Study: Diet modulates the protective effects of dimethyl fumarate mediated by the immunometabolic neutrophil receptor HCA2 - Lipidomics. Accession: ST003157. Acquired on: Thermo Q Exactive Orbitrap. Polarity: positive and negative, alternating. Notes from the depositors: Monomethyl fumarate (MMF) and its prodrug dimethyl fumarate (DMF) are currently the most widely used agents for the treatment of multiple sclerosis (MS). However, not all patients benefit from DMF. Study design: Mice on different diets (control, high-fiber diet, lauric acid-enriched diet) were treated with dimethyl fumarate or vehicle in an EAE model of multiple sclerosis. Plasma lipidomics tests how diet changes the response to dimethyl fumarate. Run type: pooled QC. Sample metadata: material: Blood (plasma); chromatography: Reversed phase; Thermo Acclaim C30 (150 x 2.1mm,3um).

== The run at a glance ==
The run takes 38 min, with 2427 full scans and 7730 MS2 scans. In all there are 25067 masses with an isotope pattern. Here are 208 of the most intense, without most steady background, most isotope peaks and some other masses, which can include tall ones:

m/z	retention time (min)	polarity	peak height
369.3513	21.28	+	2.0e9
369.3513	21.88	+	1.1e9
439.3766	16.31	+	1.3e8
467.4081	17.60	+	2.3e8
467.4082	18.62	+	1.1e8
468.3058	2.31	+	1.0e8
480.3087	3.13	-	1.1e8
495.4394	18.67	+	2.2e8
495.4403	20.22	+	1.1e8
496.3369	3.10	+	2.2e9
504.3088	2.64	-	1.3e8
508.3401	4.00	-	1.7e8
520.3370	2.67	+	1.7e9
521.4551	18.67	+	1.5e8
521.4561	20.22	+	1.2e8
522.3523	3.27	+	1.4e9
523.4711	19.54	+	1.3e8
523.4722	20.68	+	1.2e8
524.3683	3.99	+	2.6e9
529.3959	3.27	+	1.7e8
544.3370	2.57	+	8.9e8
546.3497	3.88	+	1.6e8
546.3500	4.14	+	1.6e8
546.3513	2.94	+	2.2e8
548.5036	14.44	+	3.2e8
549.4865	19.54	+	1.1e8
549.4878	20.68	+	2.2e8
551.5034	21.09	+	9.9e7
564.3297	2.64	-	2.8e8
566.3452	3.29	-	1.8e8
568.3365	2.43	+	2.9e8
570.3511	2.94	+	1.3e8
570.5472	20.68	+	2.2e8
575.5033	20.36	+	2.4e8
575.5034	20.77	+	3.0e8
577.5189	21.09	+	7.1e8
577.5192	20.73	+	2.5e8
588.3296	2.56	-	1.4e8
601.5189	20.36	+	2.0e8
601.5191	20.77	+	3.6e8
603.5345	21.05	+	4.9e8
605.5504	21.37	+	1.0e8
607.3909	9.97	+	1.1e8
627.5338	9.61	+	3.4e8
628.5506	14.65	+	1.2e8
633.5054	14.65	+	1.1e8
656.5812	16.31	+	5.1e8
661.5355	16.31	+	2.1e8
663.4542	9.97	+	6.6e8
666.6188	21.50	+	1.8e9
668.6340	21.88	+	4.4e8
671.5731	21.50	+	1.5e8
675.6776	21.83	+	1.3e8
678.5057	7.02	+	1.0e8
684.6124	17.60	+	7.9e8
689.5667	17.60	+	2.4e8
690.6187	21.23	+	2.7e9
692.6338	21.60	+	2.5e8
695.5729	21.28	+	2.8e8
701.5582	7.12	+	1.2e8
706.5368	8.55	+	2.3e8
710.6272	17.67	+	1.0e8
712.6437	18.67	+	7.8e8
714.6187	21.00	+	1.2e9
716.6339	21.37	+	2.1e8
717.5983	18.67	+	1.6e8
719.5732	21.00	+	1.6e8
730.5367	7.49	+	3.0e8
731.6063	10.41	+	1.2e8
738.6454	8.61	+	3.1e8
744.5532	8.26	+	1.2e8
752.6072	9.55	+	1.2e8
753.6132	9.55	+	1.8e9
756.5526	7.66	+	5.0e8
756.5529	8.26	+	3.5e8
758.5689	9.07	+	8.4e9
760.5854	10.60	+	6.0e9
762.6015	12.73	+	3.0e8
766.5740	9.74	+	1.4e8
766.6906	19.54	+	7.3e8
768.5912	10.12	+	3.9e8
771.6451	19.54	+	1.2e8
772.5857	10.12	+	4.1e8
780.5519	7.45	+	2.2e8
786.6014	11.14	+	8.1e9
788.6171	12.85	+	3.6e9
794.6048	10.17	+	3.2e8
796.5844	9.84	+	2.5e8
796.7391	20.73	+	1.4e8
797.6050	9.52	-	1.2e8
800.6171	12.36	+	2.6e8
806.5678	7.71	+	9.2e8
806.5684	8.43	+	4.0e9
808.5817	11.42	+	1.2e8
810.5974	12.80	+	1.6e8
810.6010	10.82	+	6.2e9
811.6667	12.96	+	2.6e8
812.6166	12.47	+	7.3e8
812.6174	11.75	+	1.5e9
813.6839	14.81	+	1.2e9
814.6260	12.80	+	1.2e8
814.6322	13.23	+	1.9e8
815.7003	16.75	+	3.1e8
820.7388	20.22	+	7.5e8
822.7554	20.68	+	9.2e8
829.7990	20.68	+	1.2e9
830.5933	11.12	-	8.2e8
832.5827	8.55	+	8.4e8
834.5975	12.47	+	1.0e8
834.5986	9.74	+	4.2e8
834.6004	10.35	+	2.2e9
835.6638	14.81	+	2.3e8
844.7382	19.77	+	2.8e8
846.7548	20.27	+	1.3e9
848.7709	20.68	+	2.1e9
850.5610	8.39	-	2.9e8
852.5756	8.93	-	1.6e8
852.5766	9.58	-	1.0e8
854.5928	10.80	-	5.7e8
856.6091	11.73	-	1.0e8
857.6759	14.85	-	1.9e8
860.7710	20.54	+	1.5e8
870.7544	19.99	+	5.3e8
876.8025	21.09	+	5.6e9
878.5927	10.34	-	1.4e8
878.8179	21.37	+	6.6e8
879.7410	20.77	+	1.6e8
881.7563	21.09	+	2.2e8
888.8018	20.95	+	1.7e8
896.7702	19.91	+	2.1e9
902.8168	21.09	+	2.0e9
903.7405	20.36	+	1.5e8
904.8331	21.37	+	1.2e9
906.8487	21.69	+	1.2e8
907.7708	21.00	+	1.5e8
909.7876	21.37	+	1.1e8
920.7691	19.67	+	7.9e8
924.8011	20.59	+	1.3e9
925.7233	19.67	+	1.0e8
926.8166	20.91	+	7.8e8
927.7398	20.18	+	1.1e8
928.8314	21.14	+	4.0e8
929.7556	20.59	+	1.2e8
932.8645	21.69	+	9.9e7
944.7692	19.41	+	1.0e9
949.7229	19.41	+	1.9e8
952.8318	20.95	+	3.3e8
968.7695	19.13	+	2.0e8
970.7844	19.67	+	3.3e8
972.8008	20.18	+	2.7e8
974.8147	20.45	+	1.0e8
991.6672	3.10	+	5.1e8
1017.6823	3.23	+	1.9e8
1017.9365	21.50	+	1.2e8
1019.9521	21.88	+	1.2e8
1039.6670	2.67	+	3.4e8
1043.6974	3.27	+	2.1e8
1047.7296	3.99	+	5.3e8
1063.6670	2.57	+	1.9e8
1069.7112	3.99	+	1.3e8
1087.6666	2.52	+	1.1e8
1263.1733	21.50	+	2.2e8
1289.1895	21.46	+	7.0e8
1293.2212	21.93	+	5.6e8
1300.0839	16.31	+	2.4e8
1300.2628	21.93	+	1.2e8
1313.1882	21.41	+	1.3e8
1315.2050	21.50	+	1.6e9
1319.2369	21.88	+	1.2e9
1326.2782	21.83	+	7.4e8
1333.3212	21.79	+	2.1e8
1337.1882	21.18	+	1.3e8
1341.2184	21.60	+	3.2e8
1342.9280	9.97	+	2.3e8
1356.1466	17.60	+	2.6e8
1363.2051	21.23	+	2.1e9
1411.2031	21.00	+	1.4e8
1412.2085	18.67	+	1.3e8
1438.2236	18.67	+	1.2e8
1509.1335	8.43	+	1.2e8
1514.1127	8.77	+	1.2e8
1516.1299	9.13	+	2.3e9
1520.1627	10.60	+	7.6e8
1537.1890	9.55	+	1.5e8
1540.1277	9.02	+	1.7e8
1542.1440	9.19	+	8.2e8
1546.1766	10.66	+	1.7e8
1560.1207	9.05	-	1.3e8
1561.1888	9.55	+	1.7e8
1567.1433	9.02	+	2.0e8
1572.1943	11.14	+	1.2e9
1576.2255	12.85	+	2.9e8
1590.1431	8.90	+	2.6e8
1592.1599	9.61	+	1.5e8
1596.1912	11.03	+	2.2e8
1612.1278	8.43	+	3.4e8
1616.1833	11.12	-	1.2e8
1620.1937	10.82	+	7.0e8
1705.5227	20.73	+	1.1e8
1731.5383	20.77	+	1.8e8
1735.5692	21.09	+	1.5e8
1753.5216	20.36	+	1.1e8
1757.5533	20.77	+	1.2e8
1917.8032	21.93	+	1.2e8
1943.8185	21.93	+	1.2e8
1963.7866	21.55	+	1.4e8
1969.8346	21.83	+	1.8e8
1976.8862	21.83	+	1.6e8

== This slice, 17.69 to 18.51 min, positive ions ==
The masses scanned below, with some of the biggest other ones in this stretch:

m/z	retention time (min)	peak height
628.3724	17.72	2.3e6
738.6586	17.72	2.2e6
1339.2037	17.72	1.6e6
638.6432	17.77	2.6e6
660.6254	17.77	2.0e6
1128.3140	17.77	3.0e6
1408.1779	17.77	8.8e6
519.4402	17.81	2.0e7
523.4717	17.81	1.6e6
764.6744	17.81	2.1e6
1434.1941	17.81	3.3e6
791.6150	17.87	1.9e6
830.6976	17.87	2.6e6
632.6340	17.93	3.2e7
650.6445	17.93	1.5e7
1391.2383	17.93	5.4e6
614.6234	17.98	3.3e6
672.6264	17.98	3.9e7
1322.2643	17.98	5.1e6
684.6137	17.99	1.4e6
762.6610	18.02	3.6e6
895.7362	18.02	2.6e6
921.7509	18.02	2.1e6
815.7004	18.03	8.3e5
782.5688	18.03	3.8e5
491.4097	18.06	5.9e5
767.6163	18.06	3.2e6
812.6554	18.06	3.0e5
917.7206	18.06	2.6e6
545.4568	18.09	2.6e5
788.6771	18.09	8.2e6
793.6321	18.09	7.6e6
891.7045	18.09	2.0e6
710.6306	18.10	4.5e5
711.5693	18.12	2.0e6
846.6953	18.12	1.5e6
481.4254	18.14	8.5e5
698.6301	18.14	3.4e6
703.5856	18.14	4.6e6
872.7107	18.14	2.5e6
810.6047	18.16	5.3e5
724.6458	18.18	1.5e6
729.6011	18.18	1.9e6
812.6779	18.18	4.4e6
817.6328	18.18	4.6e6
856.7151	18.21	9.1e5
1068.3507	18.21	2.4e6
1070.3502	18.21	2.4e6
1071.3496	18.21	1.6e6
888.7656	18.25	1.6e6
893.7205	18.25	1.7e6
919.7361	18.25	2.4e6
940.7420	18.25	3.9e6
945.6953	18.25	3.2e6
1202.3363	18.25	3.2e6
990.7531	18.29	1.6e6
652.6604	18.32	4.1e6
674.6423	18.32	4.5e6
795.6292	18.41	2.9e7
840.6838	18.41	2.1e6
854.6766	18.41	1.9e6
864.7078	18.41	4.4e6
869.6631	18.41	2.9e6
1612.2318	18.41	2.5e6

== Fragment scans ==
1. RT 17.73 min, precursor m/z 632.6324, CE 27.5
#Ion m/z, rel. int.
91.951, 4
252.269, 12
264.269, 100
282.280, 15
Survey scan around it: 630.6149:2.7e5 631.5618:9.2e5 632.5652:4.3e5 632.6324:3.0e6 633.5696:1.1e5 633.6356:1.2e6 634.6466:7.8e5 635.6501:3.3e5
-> The fragments point to ceramide: Cer 18:1;O2/24:0, C42H83NO3, [M+H-H2O]+.
Peak formulas, by exact mass: 252.269 C17H34N+; 264.269 C18H34N+; 282.280 C18H36NO+

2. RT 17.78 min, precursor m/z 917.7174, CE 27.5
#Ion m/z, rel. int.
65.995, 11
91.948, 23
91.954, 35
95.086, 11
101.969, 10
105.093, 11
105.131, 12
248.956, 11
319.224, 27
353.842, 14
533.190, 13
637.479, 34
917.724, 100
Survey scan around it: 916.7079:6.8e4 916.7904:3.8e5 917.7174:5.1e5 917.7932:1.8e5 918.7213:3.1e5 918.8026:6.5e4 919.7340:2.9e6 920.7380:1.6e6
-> Composition C57H98NaO7+; not identified further. This scan alone may not settle the call.

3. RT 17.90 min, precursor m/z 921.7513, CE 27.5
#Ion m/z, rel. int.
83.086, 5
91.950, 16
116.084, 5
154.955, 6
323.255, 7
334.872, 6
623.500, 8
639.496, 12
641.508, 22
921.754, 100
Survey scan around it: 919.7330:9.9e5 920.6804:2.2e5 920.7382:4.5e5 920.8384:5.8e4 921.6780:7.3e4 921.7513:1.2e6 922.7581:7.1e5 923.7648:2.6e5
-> Composition C57H102NaO7+; not identified further. This scan alone may not settle the call.

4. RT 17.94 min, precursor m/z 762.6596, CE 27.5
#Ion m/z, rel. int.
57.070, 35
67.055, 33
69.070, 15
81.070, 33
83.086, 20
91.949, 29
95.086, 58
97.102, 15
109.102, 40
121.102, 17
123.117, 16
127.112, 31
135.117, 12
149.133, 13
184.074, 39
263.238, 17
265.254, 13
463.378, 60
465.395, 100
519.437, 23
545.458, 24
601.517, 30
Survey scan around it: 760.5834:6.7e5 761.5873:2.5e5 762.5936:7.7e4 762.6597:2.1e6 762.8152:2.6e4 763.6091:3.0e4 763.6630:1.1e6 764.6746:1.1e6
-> [M+NH4]+ of TG 44:3, C47H84O6 (rule-based lipid annotation).
Peak formulas, by exact mass: 57.070 C4H9+; 67.055 C5H7+; 69.070 C5H9+; 81.070 C6H9+; 83.086 C6H11+; 95.086 C7H11+; 97.102 C7H13+; 109.102 C8H13+; 121.102 C9H13+; 123.117 C9H15+; 127.112 C8H15O+; 135.117 C10H15+; 149.133 C11H17+; 263.238 C18H31O+; 265.254 C18H33O+; 463.378 C29H51O4+; 465.395 C29H53O4+; 545.458 C35H61O4+; 601.517 C39H69O4+ (loss of C8H19NO2)

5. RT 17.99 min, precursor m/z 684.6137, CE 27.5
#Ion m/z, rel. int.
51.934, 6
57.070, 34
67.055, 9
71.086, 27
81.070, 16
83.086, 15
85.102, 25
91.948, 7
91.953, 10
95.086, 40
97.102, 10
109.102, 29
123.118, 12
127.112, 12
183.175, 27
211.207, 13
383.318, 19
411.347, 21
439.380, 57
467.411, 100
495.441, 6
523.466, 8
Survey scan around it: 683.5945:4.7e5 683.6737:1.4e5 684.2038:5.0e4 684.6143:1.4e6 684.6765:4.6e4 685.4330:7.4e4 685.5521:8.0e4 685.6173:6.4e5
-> Level 3: TG 38:0 | C41H78O6 | [M+NH4]+.
Peak formulas, by exact mass: 57.070 C4H9+; 67.055 C5H7+; 71.086 C5H11+; 81.070 C6H9+; 83.086 C6H11+; 85.102 C6H13+; 95.086 C7H11+; 97.102 C7H13+; 109.102 C8H13+; 123.118 C9H15+; 127.112 C8H15O+; 183.175 C12H23O+; 211.207 C14H27O+; 383.318 C23H43O4+; 411.347 C25H47O4+; 439.380 C27H51O4+; 467.411 C29H55O4+; 495.441 C31H59O4+ (loss of C10H23NO2)

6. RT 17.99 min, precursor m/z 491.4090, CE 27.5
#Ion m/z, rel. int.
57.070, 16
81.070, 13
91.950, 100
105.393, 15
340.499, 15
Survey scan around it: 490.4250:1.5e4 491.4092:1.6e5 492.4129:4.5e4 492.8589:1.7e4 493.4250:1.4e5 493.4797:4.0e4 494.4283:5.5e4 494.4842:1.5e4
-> Composition C31H55O4+; not identified further. This scan alone may not settle the call. Much of the strong signal is not assigned to this ion.

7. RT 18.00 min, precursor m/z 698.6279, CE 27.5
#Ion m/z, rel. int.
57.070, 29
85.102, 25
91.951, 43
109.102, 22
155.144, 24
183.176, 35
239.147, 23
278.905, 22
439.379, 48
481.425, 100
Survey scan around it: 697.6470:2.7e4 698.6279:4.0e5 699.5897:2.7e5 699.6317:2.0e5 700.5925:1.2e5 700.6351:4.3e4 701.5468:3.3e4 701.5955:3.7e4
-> [M+NH4]+ of TG 39:0, C42H80O6 (rule-based lipid annotation).
Peak formulas, by exact mass: 57.070 C4H9+; 85.102 C6H13+; 109.102 C8H13+; 155.144 C10H19O+; 183.176 C12H23O+; 439.379 C27H51O4+; 481.425 C30H57O4+

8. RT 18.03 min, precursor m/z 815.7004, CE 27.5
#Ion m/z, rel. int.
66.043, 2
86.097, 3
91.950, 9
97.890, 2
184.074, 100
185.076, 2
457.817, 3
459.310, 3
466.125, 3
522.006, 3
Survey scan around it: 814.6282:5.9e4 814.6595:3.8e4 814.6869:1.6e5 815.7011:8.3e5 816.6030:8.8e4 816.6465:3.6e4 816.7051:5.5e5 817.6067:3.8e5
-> [M+H]+ of SM 42:1;O2, C47H95N2O6P (rule-based lipid annotation).
Peak formulas, by exact mass: 184.074 C5H15NO4P+

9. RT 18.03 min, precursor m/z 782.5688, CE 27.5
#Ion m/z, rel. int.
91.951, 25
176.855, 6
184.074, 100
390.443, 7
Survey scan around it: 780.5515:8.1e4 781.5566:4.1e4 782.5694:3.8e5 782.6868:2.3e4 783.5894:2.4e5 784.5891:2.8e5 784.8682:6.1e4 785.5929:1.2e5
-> Likely formula C44H80NO8P ([M+H]+, ion C44H81NO8P+). Confidence 0.81.
Peak formulas, by exact mass: 184.074 C5H15NO4P+

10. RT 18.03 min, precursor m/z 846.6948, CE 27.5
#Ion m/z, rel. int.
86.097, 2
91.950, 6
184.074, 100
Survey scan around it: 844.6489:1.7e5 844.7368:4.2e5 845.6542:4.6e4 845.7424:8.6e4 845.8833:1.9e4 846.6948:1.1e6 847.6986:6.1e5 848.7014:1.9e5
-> Fragments are those of a phosphatidylcholine. Mass fits PC 40:0, C48H96NO8P, as [M+H]+. Only the total of carbons and double bonds is known.
Peak formulas, by exact mass: 184.074 C5H15NO4P+

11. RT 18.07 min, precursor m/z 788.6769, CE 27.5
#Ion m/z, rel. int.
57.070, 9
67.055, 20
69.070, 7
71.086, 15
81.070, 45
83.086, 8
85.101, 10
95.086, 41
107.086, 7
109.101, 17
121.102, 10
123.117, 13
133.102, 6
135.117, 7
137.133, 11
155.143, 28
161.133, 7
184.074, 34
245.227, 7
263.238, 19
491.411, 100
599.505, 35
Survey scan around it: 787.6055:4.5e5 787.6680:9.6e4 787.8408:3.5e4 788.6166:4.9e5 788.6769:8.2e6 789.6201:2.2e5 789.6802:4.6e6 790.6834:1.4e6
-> [M+NH4]+ of TG 46:4, C49H86O6 (rule-based lipid annotation). Only the total of carbons and double bonds is known.
Peak formulas, by exact mass: 57.070 C4H9+; 67.055 C5H7+; 69.070 C5H9+; 71.086 C5H11+; 81.070 C6H9+; 83.086 C6H11+; 85.101 C6H13+; 95.086 C7H11+; 107.086 C8H11+; 109.101 C8H13+; 121.102 C9H13+; 123.117 C9H15+; 133.102 C10H13+; 135.117 C10H15+; 137.133 C10H17+; 155.143 C10H19O+; 161.133 C12H17+; 245.227 C18H29+; 263.238 C18H31O+; 491.411 C31H55O4+; 599.505 C39H67O4+ (loss of C10H23NO2)

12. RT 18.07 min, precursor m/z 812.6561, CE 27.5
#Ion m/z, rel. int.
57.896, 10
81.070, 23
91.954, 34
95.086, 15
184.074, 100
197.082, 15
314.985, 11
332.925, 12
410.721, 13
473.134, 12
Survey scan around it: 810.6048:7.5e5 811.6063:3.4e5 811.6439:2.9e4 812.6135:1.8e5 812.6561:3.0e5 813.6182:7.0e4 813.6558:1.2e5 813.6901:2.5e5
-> Precursor ion composition C47H91NO7P+; no structure assigned.
Peak formulas, by exact mass: 81.070 C6H9+; 95.086 C7H11+; 184.074 C5H15NO4P+; 197.082 C10H13O4+

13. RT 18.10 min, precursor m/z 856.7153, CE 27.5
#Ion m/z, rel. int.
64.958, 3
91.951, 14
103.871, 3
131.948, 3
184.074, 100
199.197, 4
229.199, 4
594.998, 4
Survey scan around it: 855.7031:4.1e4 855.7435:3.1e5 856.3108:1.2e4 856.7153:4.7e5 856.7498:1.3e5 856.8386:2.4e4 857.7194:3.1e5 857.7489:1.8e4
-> Lipid: PC O-42:2 (C50H98NO7P, [M+H]+). Only the total of carbons and double bonds is known.
Peak formulas, by exact mass: 184.074 C5H15NO4P+

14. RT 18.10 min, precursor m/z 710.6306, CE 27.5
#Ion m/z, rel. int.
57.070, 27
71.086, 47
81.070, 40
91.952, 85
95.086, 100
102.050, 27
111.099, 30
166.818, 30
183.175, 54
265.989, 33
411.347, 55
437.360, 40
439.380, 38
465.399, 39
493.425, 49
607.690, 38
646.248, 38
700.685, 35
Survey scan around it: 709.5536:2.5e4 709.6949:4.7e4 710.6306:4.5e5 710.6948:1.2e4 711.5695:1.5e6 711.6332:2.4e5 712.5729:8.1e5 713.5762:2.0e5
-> [M+NH4]+ of TG 40:1, C43H80O6 (rule-based lipid annotation). Only the total of carbons and double bonds is known.
Peak formulas, by exact mass: 57.070 C4H9+; 71.086 C5H11+; 81.070 C6H9+; 95.086 C7H11+; 183.175 C12H23O+; 411.347 C25H47O4+; 439.380 C27H51O4+; 465.399 C29H53O4+; 493.425 C31H57O4+

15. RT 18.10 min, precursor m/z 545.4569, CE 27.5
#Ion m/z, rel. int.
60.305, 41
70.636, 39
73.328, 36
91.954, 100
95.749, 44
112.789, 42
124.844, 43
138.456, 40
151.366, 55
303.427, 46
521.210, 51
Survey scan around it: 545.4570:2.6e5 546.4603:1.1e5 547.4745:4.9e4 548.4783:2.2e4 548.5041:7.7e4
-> Comes out with scan 4, which has this ion among its fragments, so it may be a piece formed before the scan. Going by this scan only: Best ion formula, uncertain: C33H62NaO4+. This ion alone may not settle the call. Much of the strong signal is not assigned to this ion.

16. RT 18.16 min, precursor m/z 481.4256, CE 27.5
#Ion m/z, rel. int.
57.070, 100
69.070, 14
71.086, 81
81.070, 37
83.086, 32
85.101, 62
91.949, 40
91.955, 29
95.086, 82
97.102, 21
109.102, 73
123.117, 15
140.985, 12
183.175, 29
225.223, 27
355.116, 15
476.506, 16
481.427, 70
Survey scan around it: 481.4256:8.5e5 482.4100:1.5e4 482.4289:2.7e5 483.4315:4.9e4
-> Elutes with scan 7, whose fragments include this mass, so it may be a piece broken off in the ion source. From this scan alone: Best ion formula, uncertain: C30H57O4+.
Peak formulas, by exact mass: 57.070 C4H9+; 69.070 C5H9+; 71.086 C5H11+; 81.070 C6H9+; 83.086 C6H11+; 85.101 C6H13+; 95.086 C7H11+; 97.102 C7H13+; 109.102 C8H13+; 123.117 C9H15+; 183.175 C12H23O+; 225.223 C15H29O+; 481.427 C30H57O4+ (precursor)

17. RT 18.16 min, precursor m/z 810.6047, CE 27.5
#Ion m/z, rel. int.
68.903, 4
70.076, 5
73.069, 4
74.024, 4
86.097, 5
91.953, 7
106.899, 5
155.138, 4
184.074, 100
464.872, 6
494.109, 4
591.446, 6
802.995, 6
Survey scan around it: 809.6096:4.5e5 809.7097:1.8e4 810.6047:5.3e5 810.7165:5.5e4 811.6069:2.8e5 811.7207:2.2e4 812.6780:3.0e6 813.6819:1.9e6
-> PC 38:4, C46H84NO8P, [M+H]+; phosphatidylcholine by its class-specific fragments. Only the total of carbons and double bonds is known.
Peak formulas, by exact mass: 86.097 C5H12N+; 184.074 C5H15NO4P+

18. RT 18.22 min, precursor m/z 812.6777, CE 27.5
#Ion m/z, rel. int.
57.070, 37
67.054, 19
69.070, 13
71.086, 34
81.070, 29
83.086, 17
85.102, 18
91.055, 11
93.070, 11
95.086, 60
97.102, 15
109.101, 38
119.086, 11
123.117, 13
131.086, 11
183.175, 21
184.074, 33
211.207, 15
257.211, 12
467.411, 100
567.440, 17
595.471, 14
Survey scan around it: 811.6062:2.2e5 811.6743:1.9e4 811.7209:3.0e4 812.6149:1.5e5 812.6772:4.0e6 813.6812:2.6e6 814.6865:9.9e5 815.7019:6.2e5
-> Level 3: TG 48:6 | C51H86O6 | [M+NH4]+. Only the total of carbons and double bonds is known.
Peak formulas, by exact mass: 57.070 C4H9+; 67.054 C5H7+; 69.070 C5H9+; 71.086 C5H11+; 81.070 C6H9+; 83.086 C6H11+; 85.102 C6H13+; 91.055 C7H7+; 93.070 C7H9+; 95.086 C7H11+; 97.102 C7H13+; 109.101 C8H13+; 119.086 C9H11+; 123.117 C9H15+; 131.086 C10H11+; 183.175 C12H23O+; 211.207 C14H27O+; 257.211 C15H29O3+; 467.411 C29H55O4+; 567.440 C37H59O4+; 595.471 C39H63O4+

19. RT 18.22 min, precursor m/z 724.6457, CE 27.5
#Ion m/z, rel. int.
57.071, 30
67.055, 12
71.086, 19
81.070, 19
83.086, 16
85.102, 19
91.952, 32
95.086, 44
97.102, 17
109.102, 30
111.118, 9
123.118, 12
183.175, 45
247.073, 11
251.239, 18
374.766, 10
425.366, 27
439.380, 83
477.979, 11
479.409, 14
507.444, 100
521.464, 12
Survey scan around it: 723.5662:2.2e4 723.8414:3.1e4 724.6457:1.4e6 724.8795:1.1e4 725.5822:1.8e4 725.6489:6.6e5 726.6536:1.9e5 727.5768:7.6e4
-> [M+NH4]+ of TG 41:1, C44H82O6 (rule-based lipid annotation).
Peak formulas, by exact mass: 57.071 C4H9+; 67.055 C5H7+; 71.086 C5H11+; 81.070 C6H9+; 83.086 C6H11+; 85.102 C6H13+; 95.086 C7H11+; 97.102 C7H13+; 109.102 C8H13+; 111.118 C8H15+; 123.118 C9H15+; 183.175 C12H23O+; 251.239 C17H31O+; 425.366 C26H49O4+; 439.380 C27H51O4+; 479.409 C30H55O4+; 507.444 C32H59O4+

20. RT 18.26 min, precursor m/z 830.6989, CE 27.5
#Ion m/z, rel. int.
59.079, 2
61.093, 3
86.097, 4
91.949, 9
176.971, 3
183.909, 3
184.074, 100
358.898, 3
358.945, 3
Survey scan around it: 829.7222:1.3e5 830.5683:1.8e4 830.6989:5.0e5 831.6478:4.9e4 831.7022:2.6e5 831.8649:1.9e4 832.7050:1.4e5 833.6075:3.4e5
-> ether phosphatidylcholine; PC O-40:1; C48H96NO7P; [M+H]+. Sum composition; the individual chains are not resolved.
Peak formulas, by exact mass: 184.074 C5H15NO4P+

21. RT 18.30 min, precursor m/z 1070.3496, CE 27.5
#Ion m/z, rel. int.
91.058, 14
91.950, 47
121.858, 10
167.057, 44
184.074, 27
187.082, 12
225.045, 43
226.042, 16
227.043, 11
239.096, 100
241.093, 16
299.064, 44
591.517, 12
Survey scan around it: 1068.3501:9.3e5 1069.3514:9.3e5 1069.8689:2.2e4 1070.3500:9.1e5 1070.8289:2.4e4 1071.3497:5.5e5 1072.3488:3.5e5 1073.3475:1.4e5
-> Likely siloxane background ion. Confidence 0.95.

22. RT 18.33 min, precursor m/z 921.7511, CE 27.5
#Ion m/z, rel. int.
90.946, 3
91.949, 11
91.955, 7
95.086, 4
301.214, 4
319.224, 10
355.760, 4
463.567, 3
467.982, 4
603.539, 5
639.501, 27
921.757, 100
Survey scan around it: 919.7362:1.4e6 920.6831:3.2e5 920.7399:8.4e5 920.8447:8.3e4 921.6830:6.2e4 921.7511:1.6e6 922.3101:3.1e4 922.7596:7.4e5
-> Best ion formula, uncertain: C57H102NaO7+.
Peak formulas, by exact mass: 95.086 C7H11+; 301.214 C18H30NaO2+; 319.224 C18H32NaO3+; 603.539 C39H71O4+; 921.757 C57H102NaO7+ (precursor)

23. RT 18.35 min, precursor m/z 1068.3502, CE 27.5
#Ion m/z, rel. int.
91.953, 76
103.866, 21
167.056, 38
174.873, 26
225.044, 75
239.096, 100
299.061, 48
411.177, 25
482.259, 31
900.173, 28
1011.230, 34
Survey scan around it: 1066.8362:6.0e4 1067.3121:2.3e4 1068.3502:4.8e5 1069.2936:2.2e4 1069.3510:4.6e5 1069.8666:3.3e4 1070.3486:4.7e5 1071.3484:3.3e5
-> Likely siloxane background ion. Confidence 0.95.

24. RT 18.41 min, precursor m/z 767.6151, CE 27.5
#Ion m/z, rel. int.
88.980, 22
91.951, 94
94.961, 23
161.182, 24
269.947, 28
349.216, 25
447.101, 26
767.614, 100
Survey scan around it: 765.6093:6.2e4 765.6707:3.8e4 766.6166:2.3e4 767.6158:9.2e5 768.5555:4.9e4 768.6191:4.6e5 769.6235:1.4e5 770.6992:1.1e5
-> This mass peaks at the same time as that of scan 4, and together they fit one molecule, C47H84O6, as [M+NH4]+ there and [M+Na]+ here. That would make the ion C47H84NaO6+.

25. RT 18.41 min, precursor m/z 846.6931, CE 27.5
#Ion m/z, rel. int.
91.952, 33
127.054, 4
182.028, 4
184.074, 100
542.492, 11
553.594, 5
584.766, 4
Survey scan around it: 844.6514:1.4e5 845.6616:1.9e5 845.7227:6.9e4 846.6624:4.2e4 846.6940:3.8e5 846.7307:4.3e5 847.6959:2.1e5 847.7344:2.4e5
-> Likely formula C48H96NO8P ([M+H]+, ion C48H97NO8P+). Confidence 0.81. The spectrum may be mixed.
Peak formulas, by exact mass: 184.074 C5H15NO4P+; 553.594 C37H77O2+

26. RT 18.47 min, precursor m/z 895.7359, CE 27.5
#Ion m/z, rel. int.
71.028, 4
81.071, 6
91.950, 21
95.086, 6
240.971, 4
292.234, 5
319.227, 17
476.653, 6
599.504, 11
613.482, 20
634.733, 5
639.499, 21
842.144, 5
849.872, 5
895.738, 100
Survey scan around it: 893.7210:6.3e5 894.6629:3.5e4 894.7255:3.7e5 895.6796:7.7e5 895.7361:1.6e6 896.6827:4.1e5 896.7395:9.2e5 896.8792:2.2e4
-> Best ion formula, uncertain: C55H100NaO7+.
Peak formulas, by exact mass: 81.071 C6H9+; 95.086 C7H11+; 639.499 C39H68NaO5+; 895.738 C55H100NaO7+ (precursor)

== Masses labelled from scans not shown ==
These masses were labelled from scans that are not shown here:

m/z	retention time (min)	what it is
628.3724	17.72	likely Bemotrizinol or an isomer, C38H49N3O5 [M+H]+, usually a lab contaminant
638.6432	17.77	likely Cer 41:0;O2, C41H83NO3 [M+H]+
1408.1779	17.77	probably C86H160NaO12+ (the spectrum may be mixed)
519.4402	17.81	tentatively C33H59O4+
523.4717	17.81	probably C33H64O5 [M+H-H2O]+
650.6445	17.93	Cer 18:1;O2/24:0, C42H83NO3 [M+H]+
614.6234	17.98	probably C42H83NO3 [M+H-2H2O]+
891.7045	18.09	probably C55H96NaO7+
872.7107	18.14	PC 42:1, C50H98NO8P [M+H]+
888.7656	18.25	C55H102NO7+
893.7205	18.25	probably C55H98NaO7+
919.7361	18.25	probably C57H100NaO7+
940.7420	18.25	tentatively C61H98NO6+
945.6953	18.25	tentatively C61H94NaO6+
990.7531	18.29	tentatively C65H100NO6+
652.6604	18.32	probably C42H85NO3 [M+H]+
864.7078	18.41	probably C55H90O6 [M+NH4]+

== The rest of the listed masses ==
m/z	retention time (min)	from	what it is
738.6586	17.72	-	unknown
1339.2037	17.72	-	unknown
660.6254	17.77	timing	probably [M+Na]+ of the molecule that gives 638.6432 (likely Cer 41:0;O2)
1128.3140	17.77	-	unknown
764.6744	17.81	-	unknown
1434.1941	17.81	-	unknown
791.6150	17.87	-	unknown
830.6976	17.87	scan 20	PC O-40:1, C48H96NO7P [M+H]+
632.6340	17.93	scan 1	Cer 18:1;O2/24:0, C42H83NO3 [M+H-H2O]+
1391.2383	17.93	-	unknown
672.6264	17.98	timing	probably [M+Na]+ of the molecule that gives 650.6445 (Cer 18:1;O2/24:0)
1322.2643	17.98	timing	probably [2M+Na]+ of the molecule that gives 650.6445 (Cer 18:1;O2/24:0)
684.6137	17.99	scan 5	TG 38:0, C41H78O6 [M+NH4]+
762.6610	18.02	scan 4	TG 44:3, C47H84O6 [M+NH4]+
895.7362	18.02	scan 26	tentatively C55H100NaO7+
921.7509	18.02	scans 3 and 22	probably C57H102NaO7+
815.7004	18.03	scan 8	SM 42:1;O2, C47H95N2O6P [M+H]+
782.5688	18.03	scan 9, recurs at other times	probably C44H80NO8P [M+H]+ (perhaps background, or a peak's tail)
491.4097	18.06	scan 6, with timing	C31H55O4+, probably an in-source fragment of the molecule that gives 788.6771 (TG 46:4)
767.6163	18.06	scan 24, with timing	probably [M+Na]+ of the molecule that gives 762.6610 (TG 44:3)
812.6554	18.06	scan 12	C47H91NO7P+
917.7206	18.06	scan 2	probably C57H98NaO7+
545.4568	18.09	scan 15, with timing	C33H62NaO4+, probably an in-source fragment of the molecule that gives 762.6610 (TG 44:3)
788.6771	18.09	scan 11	TG 46:4, C49H86O6 [M+NH4]+
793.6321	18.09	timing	probably [M+Na]+ of the molecule that gives 788.6771 (TG 46:4)
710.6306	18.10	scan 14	TG 40:1, C43H80O6 [M+NH4]+
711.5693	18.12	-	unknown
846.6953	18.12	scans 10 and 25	PC 40:0, C48H96NO8P [M+H]+
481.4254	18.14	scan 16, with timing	C30H57O4+, probably an in-source fragment of the molecule that gives 698.6301 (TG 39:0)
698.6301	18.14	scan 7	TG 39:0, C42H80O6 [M+NH4]+
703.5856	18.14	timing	probably [M+Na]+ of the molecule that gives 698.6301 (TG 39:0)
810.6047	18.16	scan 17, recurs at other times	PC 38:4, C46H84NO8P [M+H]+ (perhaps background, or a peak's tail)
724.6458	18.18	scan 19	TG 41:1, C44H82O6 [M+NH4]+
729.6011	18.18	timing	probably [M+Na]+ of the molecule that gives 724.6458 (TG 41:1)
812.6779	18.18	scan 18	TG 48:6, C51H86O6 [M+NH4]+
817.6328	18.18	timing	probably [M+Na]+ of the molecule that gives 812.6779 (TG 48:6)
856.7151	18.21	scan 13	PC O-42:2, C50H98NO7P [M+H]+
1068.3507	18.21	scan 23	probably a siloxane background ion
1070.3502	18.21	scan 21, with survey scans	probably an isotope peak of 1068.3507
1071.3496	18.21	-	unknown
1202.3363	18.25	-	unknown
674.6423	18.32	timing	probably [M+Na]+ of the molecule that gives 652.6604 (C42H85NO3)
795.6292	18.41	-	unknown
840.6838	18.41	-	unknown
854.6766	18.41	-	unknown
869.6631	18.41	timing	probably [M+Na]+ of the molecule that gives 864.7078 (C55H90O6)
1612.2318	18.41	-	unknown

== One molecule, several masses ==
- At 17.77 min, 2 masses probably come from one molecule, likely Cer 41:0;O2 (C41H83NO3): 638.6432 [M+H]+ and 660.6254 [M+Na]+.
- At 17.93 min, 3 masses probably come from one molecule, Cer 18:1;O2/24:0 (C42H83NO3): 650.6445 [M+H]+, 672.6264 [M+Na]+ and 1322.2643 [2M+Na]+.
- At 18.02 min, 3 masses probably come from one molecule, TG 44:3 (C47H84O6): 762.6610 [M+NH4]+, 767.6163 [M+Na]+ and 545.4568 fragment.
- At 18.09 min, 3 masses probably come from one molecule, TG 46:4 (C49H86O6): 788.6771 [M+NH4]+, 793.6321 [M+Na]+ and 491.4097 fragment.
- At 18.14 min, 3 masses probably come from one molecule, TG 39:0 (C42H80O6): 698.6301 [M+NH4]+, 703.5856 [M+Na]+ and 481.4254 fragment.
- At 18.18 min, 2 masses probably come from one molecule, TG 48:6 (C51H86O6): 812.6779 [M+NH4]+ and 817.6328 [M+Na]+.
- At 18.18 min, 2 masses probably come from one molecule, TG 41:1 (C44H82O6): 724.6458 [M+NH4]+ and 729.6011 [M+Na]+.
- At 18.32 min, 2 masses probably come from one molecule, C42H85NO3: 652.6604 [M+H]+ and 674.6423 [M+Na]+.
- At 18.41 min, 2 masses probably come from one molecule, C55H90O6: 864.7078 [M+NH4]+ and 869.6631 [M+Na]+.